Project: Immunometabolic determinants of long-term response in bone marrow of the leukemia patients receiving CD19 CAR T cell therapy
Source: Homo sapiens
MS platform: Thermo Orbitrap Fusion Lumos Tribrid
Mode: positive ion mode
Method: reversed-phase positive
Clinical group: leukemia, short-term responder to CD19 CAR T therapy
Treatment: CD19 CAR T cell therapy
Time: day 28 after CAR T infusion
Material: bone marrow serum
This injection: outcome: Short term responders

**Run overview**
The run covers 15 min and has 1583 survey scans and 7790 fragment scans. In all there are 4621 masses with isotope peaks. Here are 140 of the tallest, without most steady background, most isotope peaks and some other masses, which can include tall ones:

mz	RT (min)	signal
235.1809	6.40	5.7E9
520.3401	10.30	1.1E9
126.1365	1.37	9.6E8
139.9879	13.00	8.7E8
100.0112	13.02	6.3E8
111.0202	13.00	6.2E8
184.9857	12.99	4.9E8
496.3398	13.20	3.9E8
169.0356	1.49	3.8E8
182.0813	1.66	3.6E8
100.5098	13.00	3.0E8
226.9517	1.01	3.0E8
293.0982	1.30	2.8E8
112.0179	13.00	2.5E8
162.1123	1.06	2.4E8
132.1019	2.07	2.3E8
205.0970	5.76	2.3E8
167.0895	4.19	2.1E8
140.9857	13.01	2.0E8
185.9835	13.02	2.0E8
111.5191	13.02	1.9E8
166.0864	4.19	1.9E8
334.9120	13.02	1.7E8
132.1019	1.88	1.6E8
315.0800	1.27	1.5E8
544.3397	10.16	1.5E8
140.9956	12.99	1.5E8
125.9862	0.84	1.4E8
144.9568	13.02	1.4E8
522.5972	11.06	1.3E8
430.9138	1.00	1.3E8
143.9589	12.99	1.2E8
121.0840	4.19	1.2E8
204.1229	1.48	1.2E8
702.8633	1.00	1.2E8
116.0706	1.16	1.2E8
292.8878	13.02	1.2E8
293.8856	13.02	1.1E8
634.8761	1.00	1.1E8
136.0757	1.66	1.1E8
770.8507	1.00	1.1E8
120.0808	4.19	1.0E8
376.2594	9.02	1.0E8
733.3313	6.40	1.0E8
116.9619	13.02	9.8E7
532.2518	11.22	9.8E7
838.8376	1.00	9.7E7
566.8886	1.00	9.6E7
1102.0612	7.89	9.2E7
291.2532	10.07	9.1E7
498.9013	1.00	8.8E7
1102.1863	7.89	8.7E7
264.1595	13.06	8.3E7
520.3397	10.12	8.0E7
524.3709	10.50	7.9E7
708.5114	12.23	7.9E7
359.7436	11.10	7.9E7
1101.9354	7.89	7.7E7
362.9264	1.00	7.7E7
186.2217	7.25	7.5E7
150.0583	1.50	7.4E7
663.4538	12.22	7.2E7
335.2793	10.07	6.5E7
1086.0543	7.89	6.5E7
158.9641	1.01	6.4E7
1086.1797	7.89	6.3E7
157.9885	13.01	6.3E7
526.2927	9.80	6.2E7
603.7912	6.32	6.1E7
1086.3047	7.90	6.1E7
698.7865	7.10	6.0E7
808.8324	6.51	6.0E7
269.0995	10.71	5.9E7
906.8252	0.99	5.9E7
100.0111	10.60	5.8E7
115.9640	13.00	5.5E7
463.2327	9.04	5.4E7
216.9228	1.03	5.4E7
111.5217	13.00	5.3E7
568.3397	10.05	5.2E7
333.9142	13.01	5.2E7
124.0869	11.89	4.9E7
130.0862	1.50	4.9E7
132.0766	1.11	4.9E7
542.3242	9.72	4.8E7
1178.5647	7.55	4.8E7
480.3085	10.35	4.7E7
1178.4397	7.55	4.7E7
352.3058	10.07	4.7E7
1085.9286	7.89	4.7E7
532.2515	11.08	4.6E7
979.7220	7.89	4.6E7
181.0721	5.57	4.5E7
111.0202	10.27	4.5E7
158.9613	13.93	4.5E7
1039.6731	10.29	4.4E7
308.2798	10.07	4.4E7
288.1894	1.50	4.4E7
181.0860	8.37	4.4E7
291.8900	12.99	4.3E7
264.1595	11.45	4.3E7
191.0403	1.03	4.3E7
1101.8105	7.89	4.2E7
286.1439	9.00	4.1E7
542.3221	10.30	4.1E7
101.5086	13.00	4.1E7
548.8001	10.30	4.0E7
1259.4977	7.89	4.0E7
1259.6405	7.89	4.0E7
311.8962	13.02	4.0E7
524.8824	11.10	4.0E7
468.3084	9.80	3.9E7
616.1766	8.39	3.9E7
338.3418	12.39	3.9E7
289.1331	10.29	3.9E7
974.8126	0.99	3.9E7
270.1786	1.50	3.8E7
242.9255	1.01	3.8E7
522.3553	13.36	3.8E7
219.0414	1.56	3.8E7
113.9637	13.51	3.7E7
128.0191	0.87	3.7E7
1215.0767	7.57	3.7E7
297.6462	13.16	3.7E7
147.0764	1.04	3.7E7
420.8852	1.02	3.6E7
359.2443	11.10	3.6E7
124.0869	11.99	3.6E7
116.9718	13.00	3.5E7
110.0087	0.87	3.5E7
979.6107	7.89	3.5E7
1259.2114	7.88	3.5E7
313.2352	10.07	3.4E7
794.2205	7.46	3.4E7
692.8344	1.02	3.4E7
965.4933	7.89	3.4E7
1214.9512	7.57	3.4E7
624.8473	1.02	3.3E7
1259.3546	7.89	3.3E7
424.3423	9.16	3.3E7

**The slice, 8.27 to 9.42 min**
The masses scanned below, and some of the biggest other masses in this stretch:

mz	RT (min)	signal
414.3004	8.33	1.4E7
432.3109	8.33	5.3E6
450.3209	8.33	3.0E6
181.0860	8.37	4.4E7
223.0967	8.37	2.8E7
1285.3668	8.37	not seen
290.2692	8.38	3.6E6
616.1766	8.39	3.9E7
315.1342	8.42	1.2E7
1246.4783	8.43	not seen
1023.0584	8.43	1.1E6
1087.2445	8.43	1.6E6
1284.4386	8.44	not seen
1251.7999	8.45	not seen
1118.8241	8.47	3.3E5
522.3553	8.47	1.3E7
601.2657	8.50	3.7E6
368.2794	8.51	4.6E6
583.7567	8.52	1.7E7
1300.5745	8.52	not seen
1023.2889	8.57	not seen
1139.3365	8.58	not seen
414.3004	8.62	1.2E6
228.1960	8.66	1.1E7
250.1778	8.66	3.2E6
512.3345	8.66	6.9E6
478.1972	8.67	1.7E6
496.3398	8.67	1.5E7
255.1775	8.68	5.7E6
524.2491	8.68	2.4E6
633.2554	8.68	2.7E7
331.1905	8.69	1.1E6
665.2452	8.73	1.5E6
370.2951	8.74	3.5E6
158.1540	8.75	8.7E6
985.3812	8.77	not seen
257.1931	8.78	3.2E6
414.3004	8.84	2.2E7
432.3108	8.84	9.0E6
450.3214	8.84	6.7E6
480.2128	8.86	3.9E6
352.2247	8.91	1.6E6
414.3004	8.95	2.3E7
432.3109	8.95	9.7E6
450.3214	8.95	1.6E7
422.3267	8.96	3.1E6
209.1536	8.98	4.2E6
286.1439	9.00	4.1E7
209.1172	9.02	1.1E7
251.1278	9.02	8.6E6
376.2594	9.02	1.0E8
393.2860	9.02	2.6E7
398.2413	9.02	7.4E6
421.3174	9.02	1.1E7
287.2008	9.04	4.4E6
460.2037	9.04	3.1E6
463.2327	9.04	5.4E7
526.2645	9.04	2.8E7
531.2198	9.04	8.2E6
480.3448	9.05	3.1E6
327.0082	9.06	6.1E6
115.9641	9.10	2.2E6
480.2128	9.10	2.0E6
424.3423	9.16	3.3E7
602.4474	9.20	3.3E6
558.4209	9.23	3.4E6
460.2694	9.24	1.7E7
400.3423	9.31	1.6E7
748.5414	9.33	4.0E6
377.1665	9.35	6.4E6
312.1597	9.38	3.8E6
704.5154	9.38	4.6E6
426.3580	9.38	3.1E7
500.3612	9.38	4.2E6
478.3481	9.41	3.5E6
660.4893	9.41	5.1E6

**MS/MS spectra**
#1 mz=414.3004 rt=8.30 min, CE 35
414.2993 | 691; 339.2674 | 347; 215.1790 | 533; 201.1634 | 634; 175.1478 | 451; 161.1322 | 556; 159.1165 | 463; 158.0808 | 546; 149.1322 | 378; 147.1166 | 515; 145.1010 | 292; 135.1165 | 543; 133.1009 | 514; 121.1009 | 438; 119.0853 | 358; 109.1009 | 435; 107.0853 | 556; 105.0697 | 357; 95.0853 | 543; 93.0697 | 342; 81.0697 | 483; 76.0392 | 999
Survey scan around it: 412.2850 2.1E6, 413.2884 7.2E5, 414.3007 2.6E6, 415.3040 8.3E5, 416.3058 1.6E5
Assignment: Composition C26H40NO3+; not identified further. Likely class: Steroids and steroid derivatives.
Fragment ions:
- m/z 76.0392 C2H6NO2+
- m/z 81.0697 C6H9+
- m/z 93.0697 C7H9+
- m/z 95.0853 C7H11+
- m/z 105.0697 C8H9+
- m/z 107.0853 C8H11+
- m/z 109.1009 C8H13+
- m/z 119.0853 C9H11+
- m/z 121.1009 C9H13+
- m/z 133.1009 C10H13+
- m/z 135.1165 C10H15+
- m/z 145.1010 C11H13+
- m/z 147.1166 C11H15+
- m/z 149.1322 C11H17+
- m/z 158.0808 C7H12NO3+
- m/z 159.1165 C12H15+
- m/z 161.1322 C12H17+
- m/z 175.1478 C13H19+
- m/z 201.1634 C15H21+
- m/z 215.1790 C16H23+
- m/z 339.2674 C24H35O+ (loss of C2H5NO2)
- m/z 414.2993 C26H40NO3+ (precursor)

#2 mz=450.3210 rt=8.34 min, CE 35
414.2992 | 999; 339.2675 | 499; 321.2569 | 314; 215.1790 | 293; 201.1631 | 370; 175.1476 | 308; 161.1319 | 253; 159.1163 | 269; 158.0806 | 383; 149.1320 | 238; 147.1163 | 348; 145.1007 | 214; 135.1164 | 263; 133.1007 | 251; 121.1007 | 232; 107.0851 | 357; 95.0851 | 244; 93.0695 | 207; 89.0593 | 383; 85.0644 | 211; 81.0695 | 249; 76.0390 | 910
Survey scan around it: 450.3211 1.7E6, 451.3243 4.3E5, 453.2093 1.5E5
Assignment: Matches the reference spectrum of Glycoursodeoxycholic acid. Formula C26H43NO5, ion [M+H]+, structure CC(CCC(=O)NCC(=O)O)C1CCC2C3C(O)CC4CC(O)CCC4(C)C3CCC12C. Belongs to Steroids and steroid derivatives.
Fragment ions:
- m/z 76.0390 C2H6NO2+
- m/z 81.0695 C6H9+
- m/z 85.0644 C5H9O+
- m/z 93.0695 C7H9+
- m/z 95.0851 C7H11+
- m/z 107.0851 C8H11+
- m/z 121.1007 C9H13+
- m/z 133.1007 C10H13+
- m/z 135.1164 C10H15+
- m/z 145.1007 C11H13+
- m/z 147.1163 C11H15+
- m/z 149.1320 C11H17+
- m/z 158.0806 C7H12NO3+ (*C(C)CCC(=O)NCC(=O)O)
- m/z 159.1163 C12H15+
- m/z 161.1319 C12H17+
- m/z 175.1476 C13H19+
- m/z 201.1631 C15H21+
- m/z 215.1790 C16H23+
- m/z 321.2569 C24H33+
- m/z 339.2675 C24H35O+
- m/z 414.2992 C26H40NO3+ (loss of 2 H2O)

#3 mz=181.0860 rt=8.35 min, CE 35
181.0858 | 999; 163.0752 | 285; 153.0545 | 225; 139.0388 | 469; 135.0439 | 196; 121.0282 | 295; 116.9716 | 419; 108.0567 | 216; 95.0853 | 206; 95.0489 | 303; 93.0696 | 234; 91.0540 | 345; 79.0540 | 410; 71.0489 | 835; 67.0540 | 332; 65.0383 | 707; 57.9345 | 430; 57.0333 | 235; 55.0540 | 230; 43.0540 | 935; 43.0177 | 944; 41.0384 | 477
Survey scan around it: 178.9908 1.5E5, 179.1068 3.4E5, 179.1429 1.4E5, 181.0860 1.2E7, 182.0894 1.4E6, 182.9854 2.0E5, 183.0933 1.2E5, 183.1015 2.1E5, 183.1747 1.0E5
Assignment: Composition C10H13O3+; not identified further. May be an in-source fragment.
Fragment ions:
- m/z 41.0384 C3H5+
- m/z 43.0177 C2H3O+
- m/z 43.0540 C3H7+
- m/z 55.0540 C4H7+
- m/z 57.0333 C3H5O+
- m/z 65.0383 C5H5+
- m/z 67.0540 C5H7+
- m/z 71.0489 C4H7O+
- m/z 79.0540 C6H7+
- m/z 91.0540 C7H7+ (loss of C3H6O3)
- m/z 93.0696 C7H9+ (loss of C3H4O3)
- m/z 95.0489 C6H7O+ (loss of C4H6O2)
- m/z 95.0853 C7H11+ (loss of C3H2O3)
- m/z 108.0567 C7H8O+•
- m/z 121.0282 C7H5O2+ (loss of C3H8O)
- m/z 135.0439 C8H7O2+ (loss of C2H6O)
- m/z 139.0388 C7H7O3+ (loss of C3H6)
- m/z 153.0545 C8H9O3+ (loss of C2H4)
- m/z 163.0752 C10H11O2+ (loss of H2O)
- m/z 181.0858 C10H13O3+ (precursor)

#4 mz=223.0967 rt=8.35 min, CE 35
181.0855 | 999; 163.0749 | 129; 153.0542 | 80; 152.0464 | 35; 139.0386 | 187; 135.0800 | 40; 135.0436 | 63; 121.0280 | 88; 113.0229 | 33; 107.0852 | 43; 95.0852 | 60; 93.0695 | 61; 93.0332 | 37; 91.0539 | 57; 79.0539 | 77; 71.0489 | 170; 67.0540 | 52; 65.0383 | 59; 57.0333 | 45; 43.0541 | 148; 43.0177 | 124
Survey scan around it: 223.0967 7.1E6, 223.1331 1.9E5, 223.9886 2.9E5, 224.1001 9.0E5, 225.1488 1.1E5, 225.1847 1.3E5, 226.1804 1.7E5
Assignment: Composition C12H15O4+; not identified further. Likely class: Fatty Acyls.
Fragment ions:
- m/z 43.0177 C2H3O+
- m/z 43.0541 C3H7+
- m/z 57.0333 C3H5O+
- m/z 65.0383 C5H5+
- m/z 67.0540 C5H7+
- m/z 71.0489 C4H7O+
- m/z 79.0539 C6H7+
- m/z 91.0539 C7H7+
- m/z 93.0695 C7H9+
- m/z 95.0852 C7H11+
- m/z 107.0852 C8H11+
- m/z 121.0280 C7H5O2+
- m/z 135.0436 C8H7O2+ (loss of C4H8O2)
- m/z 135.0800 C9H11O+ (loss of C3H4O3)
- m/z 139.0386 C7H7O3+ (loss of C5H8O)
- m/z 153.0542 C8H9O3+ (loss of C4H6O)
- m/z 163.0749 C10H11O2+ (loss of C2H4O2)
- m/z 181.0855 C10H13O3+ (loss of C2H2O)

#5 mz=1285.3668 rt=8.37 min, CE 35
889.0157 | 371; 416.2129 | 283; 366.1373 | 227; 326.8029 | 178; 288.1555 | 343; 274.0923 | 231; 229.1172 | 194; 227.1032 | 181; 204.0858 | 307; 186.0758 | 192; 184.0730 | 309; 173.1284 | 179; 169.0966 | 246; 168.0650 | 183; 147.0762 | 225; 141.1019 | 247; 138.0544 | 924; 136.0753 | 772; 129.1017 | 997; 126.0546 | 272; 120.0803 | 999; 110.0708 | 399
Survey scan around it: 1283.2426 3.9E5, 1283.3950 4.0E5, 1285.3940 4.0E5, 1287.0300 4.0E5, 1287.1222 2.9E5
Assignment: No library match. No formula scored well. Low-mass fragments fit 173.1284 C8H17N2O2+, 169.0966 C8H13N2O2+, 168.0650 C8H10NO3+, 147.0762 C5H11N2O3+, 141.1019 C7H13N2O+, 138.0544 C7H8NO2+, 136.0753 C8H10NO+, 129.1017 C6H13N2O+, 126.0546 C6H8NO2+, 120.0803 C8H10N+, 110.0708 C5H8N3+. Commonly read as 136.0753 (tyrosine immonium), 120.0803 (phenylalanine immonium), 110.0708 (histidine immonium), though other structures fit.

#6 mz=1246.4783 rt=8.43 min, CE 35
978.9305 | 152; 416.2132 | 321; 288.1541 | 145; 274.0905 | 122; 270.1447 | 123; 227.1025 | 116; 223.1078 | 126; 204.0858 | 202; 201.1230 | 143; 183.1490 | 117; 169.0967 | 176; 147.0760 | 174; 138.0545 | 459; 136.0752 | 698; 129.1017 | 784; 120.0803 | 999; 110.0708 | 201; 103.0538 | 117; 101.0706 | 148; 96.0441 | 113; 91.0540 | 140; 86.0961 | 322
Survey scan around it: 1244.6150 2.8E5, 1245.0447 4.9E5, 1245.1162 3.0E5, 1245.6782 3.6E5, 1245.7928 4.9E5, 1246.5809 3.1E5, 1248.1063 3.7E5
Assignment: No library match. No formula scored well. Low-mass fragments fit 169.0967 C8H13N2O2+, 147.0760 C5H11N2O3+, 138.0545 C7H8NO2+, 136.0752 C8H10NO+, 129.1017 C6H13N2O+, 120.0803 C8H10N+, 110.0708 C5H8N3+, 103.0538 C8H7+, 101.0706 C4H9N2O+, 96.0441 C5H6NO+, 91.0540 C7H7+, 86.0961 C5H12N+. Commonly read as 136.0752 (tyrosine immonium), 120.0803 (phenylalanine immonium), 110.0708 (histidine immonium), though other structures fit.

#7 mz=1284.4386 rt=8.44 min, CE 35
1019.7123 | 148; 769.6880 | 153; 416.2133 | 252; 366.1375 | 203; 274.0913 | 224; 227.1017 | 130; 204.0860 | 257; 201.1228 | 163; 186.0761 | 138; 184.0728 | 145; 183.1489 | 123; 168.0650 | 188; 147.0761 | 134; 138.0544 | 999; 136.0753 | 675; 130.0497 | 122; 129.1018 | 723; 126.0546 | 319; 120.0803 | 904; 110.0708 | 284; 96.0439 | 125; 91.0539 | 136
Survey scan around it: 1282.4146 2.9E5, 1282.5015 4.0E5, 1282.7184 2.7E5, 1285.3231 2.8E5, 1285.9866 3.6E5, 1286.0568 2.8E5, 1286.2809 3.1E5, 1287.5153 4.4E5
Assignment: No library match. No formula scored well. Low-mass fragments fit 168.0650 C8H10NO3+, 147.0761 C5H11N2O3+, 138.0544 C7H8NO2+, 136.0753 C8H10NO+, 130.0497 C5H8NO3+, 129.1018 C6H13N2O+, 126.0546 C6H8NO2+, 120.0803 C8H10N+, 110.0708 C5H8N3+, 96.0439 C5H6NO+, 91.0539 C7H7+. Commonly read as 136.0753 (tyrosine immonium), 120.0803 (phenylalanine immonium), 110.0708 (histidine immonium), though other structures fit.

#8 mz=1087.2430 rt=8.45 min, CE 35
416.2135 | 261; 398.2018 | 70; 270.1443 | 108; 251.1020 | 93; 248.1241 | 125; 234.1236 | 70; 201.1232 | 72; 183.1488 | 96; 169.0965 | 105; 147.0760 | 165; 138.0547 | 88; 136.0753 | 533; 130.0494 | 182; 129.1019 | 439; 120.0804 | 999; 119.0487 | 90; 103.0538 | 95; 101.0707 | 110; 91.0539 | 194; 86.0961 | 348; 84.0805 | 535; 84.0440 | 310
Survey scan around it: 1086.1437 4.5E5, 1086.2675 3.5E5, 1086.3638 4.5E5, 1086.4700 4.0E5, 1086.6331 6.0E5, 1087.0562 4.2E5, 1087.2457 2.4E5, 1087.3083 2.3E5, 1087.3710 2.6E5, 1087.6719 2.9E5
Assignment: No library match. No formula scored well. Low-mass fragments fit 169.0965 C8H13N2O2+, 147.0760 C5H11N2O3+, 138.0547 C7H8NO2+, 136.0753 C8H10NO+, 130.0494 C5H8NO3+, 129.1019 C6H13N2O+, 120.0804 C8H10N+, 103.0538 C8H7+, 101.0707 C4H9N2O+, 91.0539 C7H7+, 86.0961 C5H12N+, 84.0805 C5H10N+, 84.0440 C4H6NO+. Commonly read as 136.0753 (tyrosine immonium), 120.0804 (phenylalanine immonium), 91.0539 (benzyl or tropylium), though other structures fit. The spectrum may be mixed.

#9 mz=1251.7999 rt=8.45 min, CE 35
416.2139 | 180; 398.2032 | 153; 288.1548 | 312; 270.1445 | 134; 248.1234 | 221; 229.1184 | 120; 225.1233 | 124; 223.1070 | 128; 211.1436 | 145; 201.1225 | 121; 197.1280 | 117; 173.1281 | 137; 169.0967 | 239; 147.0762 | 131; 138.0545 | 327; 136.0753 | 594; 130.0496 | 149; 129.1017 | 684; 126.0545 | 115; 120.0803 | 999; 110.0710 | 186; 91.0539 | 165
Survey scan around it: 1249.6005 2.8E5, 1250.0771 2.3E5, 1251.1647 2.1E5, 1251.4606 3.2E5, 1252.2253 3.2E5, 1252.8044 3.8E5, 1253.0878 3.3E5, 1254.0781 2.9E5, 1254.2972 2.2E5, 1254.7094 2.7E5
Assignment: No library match. No formula scored well. Low-mass fragments fit 173.1281 C8H17N2O2+, 169.0967 C8H13N2O2+, 147.0762 C5H11N2O3+, 138.0545 C7H8NO2+, 136.0753 C8H10NO+, 130.0496 C5H8NO3+, 129.1017 C6H13N2O+, 126.0545 C6H8NO2+, 120.0803 C8H10N+, 110.0710 C5H8N3+, 91.0539 C7H7+. Commonly read as 136.0753 (tyrosine immonium), 120.0803 (phenylalanine immonium), 110.0710 (histidine immonium), though other structures fit.

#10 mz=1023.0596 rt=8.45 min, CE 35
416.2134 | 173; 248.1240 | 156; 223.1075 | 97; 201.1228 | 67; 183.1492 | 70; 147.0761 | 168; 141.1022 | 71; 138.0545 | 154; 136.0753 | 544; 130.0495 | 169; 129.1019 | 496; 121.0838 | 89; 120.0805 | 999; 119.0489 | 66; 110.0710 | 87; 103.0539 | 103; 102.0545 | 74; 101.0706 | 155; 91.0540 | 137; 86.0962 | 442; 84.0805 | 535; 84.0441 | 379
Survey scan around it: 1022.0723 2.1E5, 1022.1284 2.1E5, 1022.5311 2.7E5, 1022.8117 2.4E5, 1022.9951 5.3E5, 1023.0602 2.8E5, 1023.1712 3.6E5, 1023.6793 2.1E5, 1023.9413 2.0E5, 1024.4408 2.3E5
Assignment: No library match. No formula scored well. Low-mass fragments fit 147.0761 C5H11N2O3+, 141.1022 C7H13N2O+, 138.0545 C7H8NO2+, 136.0753 C8H10NO+, 130.0495 C5H8NO3+, 129.1019 C6H13N2O+, 120.0805 C8H10N+, 110.0710 C5H8N3+, 103.0539 C8H7+, 102.0545 C4H8NO2+, 101.0706 C4H9N2O+, 91.0540 C7H7+, 86.0962 C5H12N+, 84.0805 C5H10N+, 84.0441 C4H6NO+. Commonly read as 136.0753 (tyrosine immonium), 120.0805 (phenylalanine immonium), 86.0962 (leucine or isoleucine immonium), though other structures fit. The spectrum may be mixed.

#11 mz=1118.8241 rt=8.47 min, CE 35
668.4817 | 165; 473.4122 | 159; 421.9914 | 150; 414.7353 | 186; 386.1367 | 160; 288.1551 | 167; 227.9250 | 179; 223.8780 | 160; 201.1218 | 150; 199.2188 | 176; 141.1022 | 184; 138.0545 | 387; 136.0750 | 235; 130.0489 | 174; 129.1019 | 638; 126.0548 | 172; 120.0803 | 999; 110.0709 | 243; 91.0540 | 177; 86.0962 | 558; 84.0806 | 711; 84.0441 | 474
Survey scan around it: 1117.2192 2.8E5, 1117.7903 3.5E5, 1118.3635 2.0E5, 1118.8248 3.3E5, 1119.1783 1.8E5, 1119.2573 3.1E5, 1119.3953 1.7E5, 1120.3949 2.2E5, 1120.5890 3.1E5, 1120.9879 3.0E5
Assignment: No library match. No formula scored well. Low-mass fragments fit 141.1022 C7H13N2O+, 138.0545 C7H8NO2+, 136.0750 C8H10NO+, 129.1019 C6H13N2O+, 126.0548 C6H8NO2+, 120.0803 C8H10N+, 110.0709 C5H8N3+, 91.0540 C7H7+, 86.0962 C5H12N+, 84.0806 C5H10N+, 84.0441 C4H6NO+. Commonly read as 136.0750 (tyrosine immonium), 120.0803 (phenylalanine immonium), 110.0709 (histidine immonium), though other structures fit. The spectrum may be mixed.

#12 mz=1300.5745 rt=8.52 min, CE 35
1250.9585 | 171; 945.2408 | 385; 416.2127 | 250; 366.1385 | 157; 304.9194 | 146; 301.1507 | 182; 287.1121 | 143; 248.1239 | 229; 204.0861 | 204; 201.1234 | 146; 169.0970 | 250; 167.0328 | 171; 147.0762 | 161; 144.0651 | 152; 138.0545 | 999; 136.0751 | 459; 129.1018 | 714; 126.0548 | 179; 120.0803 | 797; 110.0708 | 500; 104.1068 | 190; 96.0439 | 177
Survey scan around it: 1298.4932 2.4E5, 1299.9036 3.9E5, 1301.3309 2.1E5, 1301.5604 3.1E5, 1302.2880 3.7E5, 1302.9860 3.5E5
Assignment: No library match. No formula scored well. Low-mass fragments fit 169.0970 C8H13N2O2+, 147.0762 C5H11N2O3+, 144.0651 C6H10NO3+, 138.0545 C7H8NO2+, 136.0751 C8H10NO+, 129.1018 C6H13N2O+, 126.0548 C6H8NO2+, 120.0803 C8H10N+, 110.0708 C5H8N3+, 104.1068 C5H14NO+, 96.0439 C5H6NO+. Commonly read as 136.0751 (tyrosine immonium), 120.0803 (phenylalanine immonium), 110.0708 (histidine immonium), though other structures fit.

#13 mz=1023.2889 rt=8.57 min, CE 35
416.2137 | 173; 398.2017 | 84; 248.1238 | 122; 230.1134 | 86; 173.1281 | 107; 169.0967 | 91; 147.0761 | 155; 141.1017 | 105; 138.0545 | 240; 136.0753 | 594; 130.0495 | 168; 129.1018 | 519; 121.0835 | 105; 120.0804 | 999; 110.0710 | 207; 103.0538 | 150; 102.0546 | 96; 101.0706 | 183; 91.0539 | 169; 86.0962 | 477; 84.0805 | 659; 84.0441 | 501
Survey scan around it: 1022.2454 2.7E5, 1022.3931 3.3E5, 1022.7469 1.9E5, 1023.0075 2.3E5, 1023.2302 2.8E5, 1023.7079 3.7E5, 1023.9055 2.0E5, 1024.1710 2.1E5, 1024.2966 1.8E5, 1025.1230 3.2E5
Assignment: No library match. No formula scored well. Low-mass fragments fit 173.1281 C8H17N2O2+, 169.0967 C8H13N2O2+, 147.0761 C5H11N2O3+, 141.1017 C7H13N2O+, 138.0545 C7H8NO2+, 136.0753 C8H10NO+, 130.0495 C5H8NO3+, 129.1018 C6H13N2O+, 120.0804 C8H10N+, 110.0710 C5H8N3+, 103.0538 C8H7+, 102.0546 C4H8NO2+, 101.0706 C4H9N2O+, 91.0539 C7H7+, 86.0962 C5H12N+, 84.0805 C5H10N+, 84.0441 C4H6NO+. Commonly read as 136.0753 (tyrosine immonium), 120.0804 (phenylalanine immonium), 110.0710 (histidine immonium), though other structures fit.

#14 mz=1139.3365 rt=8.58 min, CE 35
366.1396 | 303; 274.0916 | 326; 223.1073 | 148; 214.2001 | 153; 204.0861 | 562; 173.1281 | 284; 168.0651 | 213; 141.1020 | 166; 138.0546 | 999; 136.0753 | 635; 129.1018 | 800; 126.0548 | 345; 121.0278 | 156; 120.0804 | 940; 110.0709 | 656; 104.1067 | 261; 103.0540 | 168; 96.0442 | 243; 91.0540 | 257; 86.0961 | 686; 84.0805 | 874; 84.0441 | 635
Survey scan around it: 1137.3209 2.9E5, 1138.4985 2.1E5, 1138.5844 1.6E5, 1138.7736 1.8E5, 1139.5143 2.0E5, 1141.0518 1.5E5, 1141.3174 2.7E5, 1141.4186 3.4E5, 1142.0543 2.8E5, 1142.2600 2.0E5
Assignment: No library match. No formula scored well. Low-mass fragments fit 173.1281 C8H17N2O2+, 168.0651 C8H10NO3+, 141.1020 C7H13N2O+, 138.0546 C7H8NO2+, 136.0753 C8H10NO+, 129.1018 C6H13N2O+, 126.0548 C6H8NO2+, 120.0804 C8H10N+, 110.0709 C5H8N3+, 104.1067 C5H14NO+, 103.0540 C8H7+, 96.0442 C5H6NO+, 91.0540 C7H7+, 86.0961 C5H12N+, 84.0805 C5H10N+, 84.0441 C4H6NO+. Commonly read as 136.0753 (tyrosine immonium), 120.0804 (phenylalanine immonium), 110.0709 (histidine immonium), though other structures fit.

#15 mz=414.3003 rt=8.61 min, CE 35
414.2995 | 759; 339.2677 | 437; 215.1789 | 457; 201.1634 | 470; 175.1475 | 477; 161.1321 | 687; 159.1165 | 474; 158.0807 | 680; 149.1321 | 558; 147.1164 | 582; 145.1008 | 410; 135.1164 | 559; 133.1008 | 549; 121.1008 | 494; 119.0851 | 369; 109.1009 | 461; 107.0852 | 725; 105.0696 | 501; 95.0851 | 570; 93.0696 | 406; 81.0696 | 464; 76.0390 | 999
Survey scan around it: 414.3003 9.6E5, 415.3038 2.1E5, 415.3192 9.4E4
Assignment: [M+H-2H2O]+ of Glycoursodeoxycholic acid (C26H43NO5); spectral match. CC(CCC(=O)NCC(=O)O)C1CCC2C3C(O)CC4CC(O)CCC4(C)C3CCC12C. Belongs to Steroids and steroid derivatives.
Fragment ions:
- m/z 76.0390 C2H6NO2+
- m/z 81.0696 C6H9+
- m/z 93.0696 C7H9+
- m/z 95.0851 C7H11+
- m/z 105.0696 C8H9+
- m/z 107.0852 C8H11+
- m/z 109.1009 C8H13+
- m/z 119.0851 C9H11+
- m/z 121.1008 C9H13+
- m/z 133.1008 C10H13+
- m/z 135.1164 C10H15+
- m/z 145.1008 C11H13+
- m/z 147.1164 C11H15+
- m/z 149.1321 C11H17+
- m/z 158.0807 C7H12NO3+ (*C(C)CCC(=O)NCC(=O)O)
- m/z 159.1165 C12H15+
- m/z 161.1321 C12H17+
- m/z 175.1475 C13H19+
- m/z 201.1634 C15H21+
- m/z 215.1789 C16H23+
- m/z 339.2677 C24H35O+ (loss of C2H5NO2)
- m/z 414.2995 C26H40NO3+ (precursor)

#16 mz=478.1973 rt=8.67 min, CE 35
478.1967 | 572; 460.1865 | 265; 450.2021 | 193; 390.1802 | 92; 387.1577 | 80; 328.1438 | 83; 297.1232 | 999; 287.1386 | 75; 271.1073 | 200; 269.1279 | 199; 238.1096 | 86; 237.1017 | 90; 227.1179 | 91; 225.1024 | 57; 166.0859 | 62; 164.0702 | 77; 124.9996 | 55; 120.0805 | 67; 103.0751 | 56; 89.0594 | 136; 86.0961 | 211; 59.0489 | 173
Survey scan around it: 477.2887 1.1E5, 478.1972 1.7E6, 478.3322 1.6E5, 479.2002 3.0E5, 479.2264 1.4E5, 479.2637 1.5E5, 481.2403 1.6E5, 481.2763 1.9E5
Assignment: Ion formula probably C26H28N3O6+.
Fragment ions:
- m/z 59.0489 C3H7O+
- m/z 86.0961 C5H12N+
- m/z 103.0751 C5H11O2+
- m/z 120.0805 C8H10N+
- m/z 164.0702 C9H10NO2+
- m/z 166.0859 C9H12NO2+
- m/z 225.1024 C14H13N2O+
- m/z 227.1179 C14H15N2O+
- m/z 237.1017 C15H13N2O+
- m/z 269.1279 C16H17N2O2+
- m/z 271.1073 C15H15N2O3+
- m/z 287.1386 C16H19N2O3+
- m/z 297.1232 C17H17N2O3+
- m/z 328.1438 C21H18N3O+
- m/z 387.1577 C25H23O4+ (loss of CH5N3O2)
- m/z 390.1802 C23H24N3O3+ (loss of C3H4O3)
- m/z 450.2021 C25H28N3O5+ (loss of CO)
- m/z 460.1865 C26H26N3O5+ (loss of H2O)
- m/z 478.1967 C26H28N3O6+ (precursor)

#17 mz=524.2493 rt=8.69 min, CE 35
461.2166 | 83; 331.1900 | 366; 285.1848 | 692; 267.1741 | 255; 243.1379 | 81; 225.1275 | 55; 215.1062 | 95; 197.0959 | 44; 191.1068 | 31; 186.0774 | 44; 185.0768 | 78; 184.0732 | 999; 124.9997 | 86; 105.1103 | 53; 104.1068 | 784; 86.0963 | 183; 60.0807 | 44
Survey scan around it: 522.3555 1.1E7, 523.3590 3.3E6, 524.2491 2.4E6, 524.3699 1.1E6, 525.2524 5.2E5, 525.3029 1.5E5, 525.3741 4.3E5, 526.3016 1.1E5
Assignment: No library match. No formula scored well. Low-mass fragments fit 104.1068 C5H14NO+, 86.0963 C5H12N+. Commonly read as 104.1068 (choline), though other structures fit.

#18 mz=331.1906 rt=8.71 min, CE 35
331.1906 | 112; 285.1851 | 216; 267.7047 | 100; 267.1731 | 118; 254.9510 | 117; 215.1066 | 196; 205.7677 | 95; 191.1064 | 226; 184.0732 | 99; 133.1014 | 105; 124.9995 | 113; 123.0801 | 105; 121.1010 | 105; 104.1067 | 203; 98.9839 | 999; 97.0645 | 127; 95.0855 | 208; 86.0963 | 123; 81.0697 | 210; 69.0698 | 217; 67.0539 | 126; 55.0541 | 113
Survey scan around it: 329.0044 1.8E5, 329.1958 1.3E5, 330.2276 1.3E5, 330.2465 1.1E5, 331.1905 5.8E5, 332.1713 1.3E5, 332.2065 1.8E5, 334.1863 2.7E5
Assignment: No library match. No formula scored well. Mass differences fit CH2O2 to 285.1851, CH2O2 + H2O to 267.1731. Low-mass fragments fit 123.0801 C8H11O+, 121.1010 C9H13+, 104.1067 C5H14NO+, 97.0645 C6H9O+, 95.0855 C7H11+, 86.0963 C5H12N+, 81.0697 C6H9+, 69.0698 C5H9+, 67.0539 C5H7+, 55.0541 C4H7+. Commonly read as 104.1067 (choline), though other structures fit.

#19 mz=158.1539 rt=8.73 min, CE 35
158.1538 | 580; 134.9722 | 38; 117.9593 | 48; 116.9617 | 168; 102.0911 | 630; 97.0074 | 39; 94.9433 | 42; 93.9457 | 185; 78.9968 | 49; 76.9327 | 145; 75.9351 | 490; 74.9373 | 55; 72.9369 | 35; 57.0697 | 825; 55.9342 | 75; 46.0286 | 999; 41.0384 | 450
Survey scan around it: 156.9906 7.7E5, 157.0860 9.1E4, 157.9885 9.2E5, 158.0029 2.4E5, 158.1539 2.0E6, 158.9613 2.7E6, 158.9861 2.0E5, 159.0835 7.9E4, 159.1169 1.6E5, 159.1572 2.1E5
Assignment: Ion formula probably C9H20NO+. This spectrum alone may not be enough to confirm it.
Fragment ions:
- m/z 41.0384 C3H5+
- m/z 46.0286 CH4NO+
- m/z 57.0697 C4H9+
- m/z 102.0911 C5H12NO+ (loss of C4H8)
- m/z 158.1538 C9H20NO+ (precursor)

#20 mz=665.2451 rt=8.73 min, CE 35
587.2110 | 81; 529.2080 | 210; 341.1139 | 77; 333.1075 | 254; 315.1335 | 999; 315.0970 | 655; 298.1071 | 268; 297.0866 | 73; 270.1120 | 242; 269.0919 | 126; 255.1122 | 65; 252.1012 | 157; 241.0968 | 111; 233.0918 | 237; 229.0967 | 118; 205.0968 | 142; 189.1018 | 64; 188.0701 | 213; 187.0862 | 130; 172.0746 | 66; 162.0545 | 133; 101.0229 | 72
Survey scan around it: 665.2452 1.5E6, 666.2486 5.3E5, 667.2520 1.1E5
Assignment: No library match. Candidate ion formulas, none certain: C33H37N4O11+, score 0.14. Low-mass fragments fit 101.0229 C4H5O3+.

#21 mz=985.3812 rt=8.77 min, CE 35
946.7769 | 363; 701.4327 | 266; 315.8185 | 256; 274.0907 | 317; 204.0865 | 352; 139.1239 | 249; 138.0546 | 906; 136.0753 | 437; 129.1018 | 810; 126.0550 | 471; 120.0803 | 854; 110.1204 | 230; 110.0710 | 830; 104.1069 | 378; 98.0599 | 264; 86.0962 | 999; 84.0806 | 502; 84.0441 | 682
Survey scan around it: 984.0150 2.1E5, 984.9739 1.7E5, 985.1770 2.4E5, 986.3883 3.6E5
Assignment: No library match. No formula scored well. Low-mass fragments fit 138.0546 C7H8NO2+, 136.0753 C8H10NO+, 129.1018 C6H13N2O+, 126.0550 C6H8NO2+, 120.0803 C8H10N+, 110.0710 C5H8N3+, 104.1069 C5H14NO+, 98.0599 C5H8NO+, 86.0962 C5H12N+, 84.0806 C5H10N+, 84.0441 C4H6NO+. Commonly read as 136.0753 (tyrosine immonium), 120.0803 (phenylalanine immonium), 110.0710 (histidine immonium), though other structures fit.

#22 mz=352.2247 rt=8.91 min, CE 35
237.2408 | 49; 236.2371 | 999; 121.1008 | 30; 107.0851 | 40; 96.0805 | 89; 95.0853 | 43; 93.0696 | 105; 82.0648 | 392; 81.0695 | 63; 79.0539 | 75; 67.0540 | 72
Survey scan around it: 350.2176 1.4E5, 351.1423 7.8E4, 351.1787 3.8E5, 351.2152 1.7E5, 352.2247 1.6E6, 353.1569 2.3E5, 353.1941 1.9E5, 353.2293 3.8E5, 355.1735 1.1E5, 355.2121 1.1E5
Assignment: Composition C16H35NO5P+; not identified further. Much of the strong signal is not assigned to this ion.

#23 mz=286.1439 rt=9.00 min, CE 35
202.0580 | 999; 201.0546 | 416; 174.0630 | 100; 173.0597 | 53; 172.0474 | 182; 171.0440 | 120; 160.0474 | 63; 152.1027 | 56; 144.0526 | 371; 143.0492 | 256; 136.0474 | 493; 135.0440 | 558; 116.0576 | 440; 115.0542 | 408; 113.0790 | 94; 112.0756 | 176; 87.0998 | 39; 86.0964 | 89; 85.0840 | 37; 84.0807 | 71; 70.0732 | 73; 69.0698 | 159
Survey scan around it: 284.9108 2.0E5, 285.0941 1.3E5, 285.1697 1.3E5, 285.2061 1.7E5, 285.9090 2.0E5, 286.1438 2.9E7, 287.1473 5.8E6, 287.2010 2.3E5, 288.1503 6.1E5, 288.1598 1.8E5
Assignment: Composition C17H20NO3+; not identified further. Much of the strong signal is not assigned to this ion.

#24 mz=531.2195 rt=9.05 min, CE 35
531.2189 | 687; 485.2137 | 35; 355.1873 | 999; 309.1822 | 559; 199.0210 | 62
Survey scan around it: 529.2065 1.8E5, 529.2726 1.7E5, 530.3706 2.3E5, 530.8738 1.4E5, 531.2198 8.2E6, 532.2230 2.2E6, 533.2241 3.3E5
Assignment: C26H36NaO10+; most likely C26H36O10 as [M+Na]+. No structure assigned.
Fragment ions:
- m/z 199.0210 C6H8NaO6+
- m/z 309.1822 C19H26NaO2+
- m/z 355.1873 C20H28NaO4+
- m/z 531.2189 C26H36NaO10+ (precursor)

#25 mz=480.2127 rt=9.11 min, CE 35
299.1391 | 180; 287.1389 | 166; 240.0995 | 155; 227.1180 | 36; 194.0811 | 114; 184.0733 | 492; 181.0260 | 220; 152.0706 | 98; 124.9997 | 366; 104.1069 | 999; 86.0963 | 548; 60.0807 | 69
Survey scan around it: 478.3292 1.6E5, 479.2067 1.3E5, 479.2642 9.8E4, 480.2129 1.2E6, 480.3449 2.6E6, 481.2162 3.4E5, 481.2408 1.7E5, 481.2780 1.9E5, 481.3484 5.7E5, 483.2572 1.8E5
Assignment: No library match. No formula scored well. Low-mass fragments fit 152.0706 C8H10NO2+, 104.1069 C5H14NO+, 86.0963 C5H12N+, 60.0807 C3H10N+. Commonly read as 104.1069 (choline), though other structures fit. The spectrum may be mixed.

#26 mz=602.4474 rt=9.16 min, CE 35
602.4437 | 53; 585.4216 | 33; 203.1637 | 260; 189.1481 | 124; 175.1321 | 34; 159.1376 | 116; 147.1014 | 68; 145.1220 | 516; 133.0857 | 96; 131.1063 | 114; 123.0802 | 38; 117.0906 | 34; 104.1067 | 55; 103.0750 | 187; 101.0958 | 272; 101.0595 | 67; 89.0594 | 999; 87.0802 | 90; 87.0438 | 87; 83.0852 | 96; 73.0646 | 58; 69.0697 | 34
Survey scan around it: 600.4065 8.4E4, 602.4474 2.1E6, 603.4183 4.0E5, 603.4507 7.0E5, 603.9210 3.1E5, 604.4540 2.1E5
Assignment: C29H64NO11+; most likely C29H60O11 as [M+NH4]+. No structure assigned. Likely class: Organooxygen compounds.
Fragment ions:
- m/z 73.0646 C4H9O+
- m/z 83.0852 C6H11+
- m/z 87.0438 C4H7O2+
- m/z 87.0802 C5H11O+
- m/z 89.0594 C4H9O2+
- m/z 101.0595 C5H9O2+
- m/z 101.0958 C6H13O+
- m/z 103.0750 C5H11O2+
- m/z 131.1063 C7H15O2+
- m/z 133.0857 C6H13O3+
- m/z 145.1220 C8H17O2+
- m/z 147.1014 C7H15O3+
- m/z 159.1376 C9H19O2+
- m/z 189.1481 C10H21O3+
- m/z 203.1637 C11H23O3+
- m/z 602.4437 C29H64NO11+ (precursor)

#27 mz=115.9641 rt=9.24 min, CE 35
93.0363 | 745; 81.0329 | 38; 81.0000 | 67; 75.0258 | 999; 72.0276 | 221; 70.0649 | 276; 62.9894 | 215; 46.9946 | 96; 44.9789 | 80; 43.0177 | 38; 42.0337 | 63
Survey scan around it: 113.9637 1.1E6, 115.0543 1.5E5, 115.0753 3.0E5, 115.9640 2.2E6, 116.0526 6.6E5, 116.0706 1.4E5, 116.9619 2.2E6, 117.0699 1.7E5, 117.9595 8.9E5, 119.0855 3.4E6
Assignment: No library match. No formula scored well.

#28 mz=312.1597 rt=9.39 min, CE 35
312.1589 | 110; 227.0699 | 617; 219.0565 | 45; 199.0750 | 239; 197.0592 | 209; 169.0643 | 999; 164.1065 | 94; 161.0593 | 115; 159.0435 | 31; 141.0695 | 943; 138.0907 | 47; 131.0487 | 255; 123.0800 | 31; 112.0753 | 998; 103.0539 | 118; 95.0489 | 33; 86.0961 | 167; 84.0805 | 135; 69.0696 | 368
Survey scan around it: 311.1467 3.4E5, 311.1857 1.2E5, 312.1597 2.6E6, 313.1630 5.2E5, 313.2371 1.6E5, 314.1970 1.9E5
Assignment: [M+H]+ of C19H21NO3; a weak lead is Piperettine, O=C(C=CC=CC=Cc1ccc2c(c1)OCO2)N1CCCCC1 or something close to it. Likely class: Benzodioxoles.
Fragment ions:
- m/z 69.0696 C5H9+
- m/z 84.0805 C5H10N+
- m/z 86.0961 C5H12N+
- m/z 103.0539 C8H7+
- m/z 112.0753 C6H10NO+
- m/z 131.0487 C9H7O+
- m/z 138.0907 C8H12NO+
- m/z 141.0695 C11H9+
- m/z 161.0593 C10H9O2+
- m/z 164.1065 C10H14NO+
- m/z 169.0643 C12H9O+
- m/z 197.0592 C13H9O2+
- m/z 199.0750 C13H11O2+
- m/z 227.0699 C14H11O3+ (loss of C5H11N)
- m/z 312.1589 C19H22NO3+ (precursor)
Chance of each structure for C19H21NO3 [M+H]+:
- 0.41 Piperettine, O=C(C=CC=CC=Cc1ccc2c(c1)OCO2)N1CCCCC1
- 0.59 other

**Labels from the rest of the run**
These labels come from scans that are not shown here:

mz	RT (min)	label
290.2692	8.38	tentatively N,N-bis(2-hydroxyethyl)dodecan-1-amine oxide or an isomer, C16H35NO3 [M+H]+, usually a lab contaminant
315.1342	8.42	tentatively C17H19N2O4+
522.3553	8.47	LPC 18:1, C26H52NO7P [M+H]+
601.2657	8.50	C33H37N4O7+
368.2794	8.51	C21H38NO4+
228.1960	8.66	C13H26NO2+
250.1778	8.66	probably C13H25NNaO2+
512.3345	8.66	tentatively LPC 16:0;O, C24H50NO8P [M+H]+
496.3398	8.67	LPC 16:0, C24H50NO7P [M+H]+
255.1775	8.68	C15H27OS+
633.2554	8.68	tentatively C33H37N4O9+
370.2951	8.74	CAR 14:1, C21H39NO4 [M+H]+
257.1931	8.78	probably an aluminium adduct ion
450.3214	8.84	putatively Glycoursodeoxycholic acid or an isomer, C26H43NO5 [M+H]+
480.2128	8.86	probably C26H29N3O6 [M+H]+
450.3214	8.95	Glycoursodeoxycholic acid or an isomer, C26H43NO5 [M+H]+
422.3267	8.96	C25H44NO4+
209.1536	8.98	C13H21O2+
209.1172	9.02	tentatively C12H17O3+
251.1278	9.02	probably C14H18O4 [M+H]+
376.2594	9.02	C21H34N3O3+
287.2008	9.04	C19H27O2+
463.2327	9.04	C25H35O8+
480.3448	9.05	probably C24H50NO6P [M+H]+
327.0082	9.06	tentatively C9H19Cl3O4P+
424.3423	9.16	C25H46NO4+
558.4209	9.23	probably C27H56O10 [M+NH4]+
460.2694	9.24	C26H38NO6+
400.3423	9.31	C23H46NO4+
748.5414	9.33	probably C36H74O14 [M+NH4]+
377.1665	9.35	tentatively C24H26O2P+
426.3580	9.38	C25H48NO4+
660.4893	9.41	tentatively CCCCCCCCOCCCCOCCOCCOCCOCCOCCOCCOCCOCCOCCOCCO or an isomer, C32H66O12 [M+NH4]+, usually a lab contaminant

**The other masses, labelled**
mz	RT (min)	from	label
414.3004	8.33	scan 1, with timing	probably [M+H-2H2O]+ of the molecule that gives 450.3209 (putatively Glycoursodeoxycholic acid)
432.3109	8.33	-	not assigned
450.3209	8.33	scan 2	putatively Glycoursodeoxycholic acid, C26H43NO5 [M+H]+
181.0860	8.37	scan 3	C10H13O3+
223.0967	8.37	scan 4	C12H15O4+
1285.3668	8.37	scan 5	not assigned
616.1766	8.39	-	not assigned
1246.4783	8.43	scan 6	not assigned
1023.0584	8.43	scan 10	not assigned
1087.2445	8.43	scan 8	not assigned
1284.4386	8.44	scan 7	not assigned
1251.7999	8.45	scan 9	not assigned
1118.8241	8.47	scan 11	not assigned
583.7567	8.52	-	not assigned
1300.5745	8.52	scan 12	not assigned
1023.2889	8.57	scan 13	not assigned
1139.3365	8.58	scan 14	not assigned
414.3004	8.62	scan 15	putatively Glycoursodeoxycholic acid, C26H43NO5 [M+H-2H2O]+
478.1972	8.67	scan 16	tentatively C26H28N3O6+
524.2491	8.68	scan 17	not assigned
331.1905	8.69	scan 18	not assigned
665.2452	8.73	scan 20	not assigned
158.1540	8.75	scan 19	tentatively C9H20NO+
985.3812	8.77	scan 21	not assigned
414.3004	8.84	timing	probably [M+H-2H2O]+ of the molecule that gives 450.3214 (putatively Glycoursodeoxycholic acid or an isomer)
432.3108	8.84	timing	probably [M+H-H2O]+ of the molecule that gives 450.3214 (putatively Glycoursodeoxycholic acid or an isomer)
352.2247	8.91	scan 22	probably C16H35NO5P+ (the spectrum may be mixed)
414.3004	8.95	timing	probably [M+H-2H2O]+ of the molecule that gives 450.3214 (Glycoursodeoxycholic acid or an isomer)
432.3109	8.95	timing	probably [M+H-H2O]+ of the molecule that gives 450.3214 (Glycoursodeoxycholic acid or an isomer)
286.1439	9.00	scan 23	probably C17H20NO3+ (the spectrum may be mixed)
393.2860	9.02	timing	probably [M+NH4]+ of the molecule that gives 376.2594 (C21H33N3O3)
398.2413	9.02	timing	probably [M+Na]+ of the molecule that gives 376.2594 (C21H33N3O3)
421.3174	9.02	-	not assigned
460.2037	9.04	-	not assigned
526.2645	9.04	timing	probably [M+NH4]+ of the molecule that gives 531.2198 (C26H36O10)
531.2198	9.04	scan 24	probably C26H36O10 [M+Na]+
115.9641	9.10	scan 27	not assigned
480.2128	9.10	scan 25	not assigned
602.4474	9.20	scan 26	probably C29H60O11 [M+NH4]+
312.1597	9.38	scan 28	tentatively Piperettine or an isomer, C19H21NO3 [M+H]+
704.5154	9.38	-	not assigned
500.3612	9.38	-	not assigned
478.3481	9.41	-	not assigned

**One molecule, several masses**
- At 8.33 min, 2 masses probably come from one molecule, putatively Glycoursodeoxycholic acid (C26H43NO5): 450.3209 [M+H]+ and 414.3004 [M+H-2H2O]+.
- At 8.84 min, 3 masses probably come from one molecule, putatively Glycoursodeoxycholic acid or an isomer (C26H43NO5): 450.3214 [M+H]+, 432.3108 [M+H-H2O]+ and 414.3004 [M+H-2H2O]+.
- At 8.95 min, 3 masses probably come from one molecule, Glycoursodeoxycholic acid or an isomer (C26H43NO5): 450.3214 [M+H]+, 432.3109 [M+H-H2O]+ and 414.3004 [M+H-2H2O]+.
- At 9.02 min, 3 masses probably come from one molecule, C21H33N3O3: 376.2594 [M+H]+, 398.2413 [M+Na]+ and 393.2860 [M+NH4]+.
- At 9.04 min, 2 masses probably come from one molecule, C26H36O10: 531.2198 [M+Na]+ and 526.2645 [M+NH4]+.